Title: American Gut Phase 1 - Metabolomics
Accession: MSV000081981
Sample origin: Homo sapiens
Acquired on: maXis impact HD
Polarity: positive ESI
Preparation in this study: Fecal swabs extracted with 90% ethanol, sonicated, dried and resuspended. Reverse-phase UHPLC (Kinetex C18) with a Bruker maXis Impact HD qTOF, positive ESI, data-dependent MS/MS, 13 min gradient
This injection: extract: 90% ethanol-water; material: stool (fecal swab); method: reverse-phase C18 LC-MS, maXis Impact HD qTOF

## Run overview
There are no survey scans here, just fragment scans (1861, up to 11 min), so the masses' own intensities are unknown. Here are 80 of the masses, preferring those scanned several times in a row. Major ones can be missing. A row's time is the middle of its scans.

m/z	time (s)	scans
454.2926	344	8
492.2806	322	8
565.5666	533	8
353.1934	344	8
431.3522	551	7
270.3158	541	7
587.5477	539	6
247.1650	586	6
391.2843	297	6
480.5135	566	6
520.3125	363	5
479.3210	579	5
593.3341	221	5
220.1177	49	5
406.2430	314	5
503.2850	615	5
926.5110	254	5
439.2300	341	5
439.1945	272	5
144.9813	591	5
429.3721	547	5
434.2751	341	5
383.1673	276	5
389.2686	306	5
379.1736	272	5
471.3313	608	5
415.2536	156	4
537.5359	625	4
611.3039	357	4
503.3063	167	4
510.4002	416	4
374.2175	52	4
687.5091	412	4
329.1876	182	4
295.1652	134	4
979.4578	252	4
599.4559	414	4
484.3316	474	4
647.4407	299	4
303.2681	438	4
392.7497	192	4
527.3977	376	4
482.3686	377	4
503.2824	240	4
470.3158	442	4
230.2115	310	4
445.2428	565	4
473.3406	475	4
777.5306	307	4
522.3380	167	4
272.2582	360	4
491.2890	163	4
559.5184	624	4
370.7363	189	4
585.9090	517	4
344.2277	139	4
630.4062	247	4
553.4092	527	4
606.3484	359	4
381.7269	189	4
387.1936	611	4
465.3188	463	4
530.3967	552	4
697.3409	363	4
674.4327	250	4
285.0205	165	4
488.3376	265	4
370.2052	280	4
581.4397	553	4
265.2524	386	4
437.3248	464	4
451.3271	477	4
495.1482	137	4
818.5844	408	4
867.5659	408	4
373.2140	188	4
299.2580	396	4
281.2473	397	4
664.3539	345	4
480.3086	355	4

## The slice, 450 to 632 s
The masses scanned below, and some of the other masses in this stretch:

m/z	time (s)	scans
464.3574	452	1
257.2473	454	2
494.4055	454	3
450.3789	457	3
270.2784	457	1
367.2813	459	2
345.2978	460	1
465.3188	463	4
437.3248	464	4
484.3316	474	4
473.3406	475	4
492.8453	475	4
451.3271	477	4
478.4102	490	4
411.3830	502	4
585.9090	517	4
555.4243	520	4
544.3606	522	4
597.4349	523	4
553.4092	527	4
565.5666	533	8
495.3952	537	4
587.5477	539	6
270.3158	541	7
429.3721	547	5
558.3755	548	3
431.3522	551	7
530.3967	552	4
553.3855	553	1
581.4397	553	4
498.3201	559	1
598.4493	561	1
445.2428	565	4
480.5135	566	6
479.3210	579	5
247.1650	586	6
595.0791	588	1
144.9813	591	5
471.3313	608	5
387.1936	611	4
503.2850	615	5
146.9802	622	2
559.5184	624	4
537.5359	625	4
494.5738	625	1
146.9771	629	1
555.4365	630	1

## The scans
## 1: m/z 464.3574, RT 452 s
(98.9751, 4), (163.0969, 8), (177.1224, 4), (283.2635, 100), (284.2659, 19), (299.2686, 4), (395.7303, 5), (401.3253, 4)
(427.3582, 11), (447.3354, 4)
Tentative composition C24H50NO7+. Estimated probability 0.77.

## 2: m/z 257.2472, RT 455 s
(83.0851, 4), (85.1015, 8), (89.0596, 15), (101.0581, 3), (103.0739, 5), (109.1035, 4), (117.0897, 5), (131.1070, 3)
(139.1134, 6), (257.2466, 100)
The ion is C16H33O2+.

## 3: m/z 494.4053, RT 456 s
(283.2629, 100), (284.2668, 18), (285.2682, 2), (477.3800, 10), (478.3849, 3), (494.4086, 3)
Precursor loses NH3 to 477.3800. The ion is C26H56NO7+. Much of the strong signal is not assigned to this ion.

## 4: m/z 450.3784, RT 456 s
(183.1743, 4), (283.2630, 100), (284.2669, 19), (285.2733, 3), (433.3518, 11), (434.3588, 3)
Precursor loses NH3 to 433.3518. The ion is C24H52NO6+. Much of the strong signal is not assigned to this ion.

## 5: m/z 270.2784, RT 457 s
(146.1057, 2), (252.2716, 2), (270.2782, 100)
The ion is C17H36NO+. A better scan would help confirm this.

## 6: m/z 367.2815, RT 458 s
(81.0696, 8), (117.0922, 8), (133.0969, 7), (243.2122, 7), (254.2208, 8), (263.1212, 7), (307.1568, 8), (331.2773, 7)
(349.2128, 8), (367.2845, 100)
Tentative composition C22H39O4+. A better scan would help confirm this.

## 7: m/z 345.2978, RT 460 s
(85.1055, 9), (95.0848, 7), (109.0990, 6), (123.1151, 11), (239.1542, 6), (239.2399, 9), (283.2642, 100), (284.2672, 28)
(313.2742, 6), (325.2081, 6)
[M+H]+ of C20H40O4; a weak lead is 2-(2-hydroxyethoxy)ethyl hexadecanoate, CCCCCCCCCCCCCCCC(=O)OCCOCCO or something close to it. Estimated probability 0.56. Likely class: Fatty Acyls. A better scan would help confirm this.

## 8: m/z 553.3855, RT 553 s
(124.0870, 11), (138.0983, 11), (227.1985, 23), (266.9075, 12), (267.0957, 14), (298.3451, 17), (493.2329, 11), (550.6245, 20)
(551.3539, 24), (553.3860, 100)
Tentative composition C33H54NaO5+. This ion alone may not settle the call.

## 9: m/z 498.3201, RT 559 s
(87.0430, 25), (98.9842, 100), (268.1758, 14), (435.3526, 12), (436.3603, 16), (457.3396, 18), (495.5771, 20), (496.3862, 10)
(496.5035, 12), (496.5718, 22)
Low-mass fragments fit 87.0430 C4H7O2+. Ranked ion formulas (unconfirmed): C23H49NO8P+ 0.08. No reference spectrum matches.

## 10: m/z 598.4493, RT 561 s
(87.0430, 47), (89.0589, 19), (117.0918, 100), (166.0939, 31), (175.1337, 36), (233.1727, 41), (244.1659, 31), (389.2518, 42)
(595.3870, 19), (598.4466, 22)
Low-mass fragments fit 117.0918 C6H13O2+, 89.0589 C4H9O2+, 87.0430 C4H7O2+. Commonly read as 89.0589 (polyethylene glycol unit), though other structures fit. Formula: undetermined. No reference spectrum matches.

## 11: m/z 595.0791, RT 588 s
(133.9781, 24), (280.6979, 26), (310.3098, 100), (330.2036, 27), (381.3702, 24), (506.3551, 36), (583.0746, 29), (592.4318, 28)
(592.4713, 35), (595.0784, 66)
Formula: undetermined. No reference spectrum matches.

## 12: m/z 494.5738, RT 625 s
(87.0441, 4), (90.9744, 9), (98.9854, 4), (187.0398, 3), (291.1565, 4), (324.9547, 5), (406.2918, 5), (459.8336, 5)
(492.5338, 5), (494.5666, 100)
Likely inorganic or metal-containing ion. Estimated probability 0.65.

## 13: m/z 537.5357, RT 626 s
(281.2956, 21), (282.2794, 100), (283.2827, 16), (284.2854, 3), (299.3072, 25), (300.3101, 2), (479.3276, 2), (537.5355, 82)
[M+H]+ of C34H68N2O2; a weak lead is N-[2-(hexadecanoylamino)ethyl]hexadecanamide, CCCCCCCCCCCCCCCC(=O)NCCNC(=O)CCCCCCCCCCCCCCC or something close to it. Estimated probability 0.63. Likely class: Fatty Acyls. A better scan would help confirm this.

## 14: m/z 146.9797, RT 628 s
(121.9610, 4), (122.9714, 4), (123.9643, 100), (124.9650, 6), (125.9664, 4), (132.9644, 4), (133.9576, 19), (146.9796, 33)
Likely inorganic or metal-containing ion. Estimated probability 0.80.

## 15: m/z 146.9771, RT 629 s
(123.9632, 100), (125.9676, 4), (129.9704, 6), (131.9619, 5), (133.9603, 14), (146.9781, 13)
Likely inorganic or metal-containing ion. Estimated probability 0.80.

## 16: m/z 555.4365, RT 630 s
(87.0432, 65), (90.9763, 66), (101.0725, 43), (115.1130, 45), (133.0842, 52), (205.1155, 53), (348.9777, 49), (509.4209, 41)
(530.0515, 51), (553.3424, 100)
Low-mass fragments fit 87.0432 C4H7O2+. Formula: undetermined. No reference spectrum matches.

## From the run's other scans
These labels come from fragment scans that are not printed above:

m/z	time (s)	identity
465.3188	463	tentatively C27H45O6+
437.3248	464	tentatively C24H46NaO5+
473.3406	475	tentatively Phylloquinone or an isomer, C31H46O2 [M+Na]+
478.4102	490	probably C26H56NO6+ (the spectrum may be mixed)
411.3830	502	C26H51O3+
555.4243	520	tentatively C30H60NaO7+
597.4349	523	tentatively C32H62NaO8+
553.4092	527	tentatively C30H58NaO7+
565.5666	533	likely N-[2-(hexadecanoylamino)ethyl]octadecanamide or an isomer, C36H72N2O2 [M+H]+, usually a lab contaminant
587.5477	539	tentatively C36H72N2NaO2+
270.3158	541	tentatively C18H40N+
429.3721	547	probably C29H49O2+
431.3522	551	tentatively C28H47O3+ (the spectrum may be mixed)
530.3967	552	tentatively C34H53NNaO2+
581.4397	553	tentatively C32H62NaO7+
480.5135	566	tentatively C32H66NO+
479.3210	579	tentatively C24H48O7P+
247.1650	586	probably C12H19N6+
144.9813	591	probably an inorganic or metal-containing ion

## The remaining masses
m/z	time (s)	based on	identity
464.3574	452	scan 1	tentatively C24H50NO7+
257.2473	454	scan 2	probably C16H33O2+
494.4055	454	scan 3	probably C26H56NO7+ (the spectrum may be mixed)
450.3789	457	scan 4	probably C24H52NO6+ (the spectrum may be mixed)
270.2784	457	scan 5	probably C17H36NO+
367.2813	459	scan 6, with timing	tentatively C22H39O4+, though it may just be [M+Na]+ of the molecule that gives 345.2978 (tentatively 2-(2-hydroxyethoxy)ethyl hexadecanoate or an isomer), usually a lab contaminant
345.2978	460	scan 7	tentatively 2-(2-hydroxyethoxy)ethyl hexadecanoate or an isomer, C20H40O4 [M+H]+, usually a lab contaminant
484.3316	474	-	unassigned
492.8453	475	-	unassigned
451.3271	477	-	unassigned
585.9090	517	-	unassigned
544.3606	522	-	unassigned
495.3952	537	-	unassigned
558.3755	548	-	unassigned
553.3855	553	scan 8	tentatively C33H54NaO5+
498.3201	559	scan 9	unassigned
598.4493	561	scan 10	unassigned
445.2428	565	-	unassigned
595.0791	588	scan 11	unassigned
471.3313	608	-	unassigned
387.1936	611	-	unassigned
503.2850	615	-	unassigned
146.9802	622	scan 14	probably an inorganic or metal-containing ion
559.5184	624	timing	probably [M+Na]+ of the molecule that gives 537.5359 (tentatively N-[2-(hexadecanoylamino)ethyl]hexadecanamide or an isomer), usually a lab contaminant
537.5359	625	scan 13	tentatively N-[2-(hexadecanoylamino)ethyl]hexadecanamide or an isomer, C34H68N2O2 [M+H]+, usually a lab contaminant
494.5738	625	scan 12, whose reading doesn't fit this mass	unassigned
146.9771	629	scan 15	probably an inorganic or metal-containing ion
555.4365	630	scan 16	unassigned

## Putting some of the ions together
- At 625 s, 2 masses probably come from one molecule, tentatively N-[2-(hexadecanoylamino)ethyl]hexadecanamide or an isomer (C34H68N2O2), usually a lab contaminant: 537.5359 [M+H]+ and 559.5184 [M+Na]+.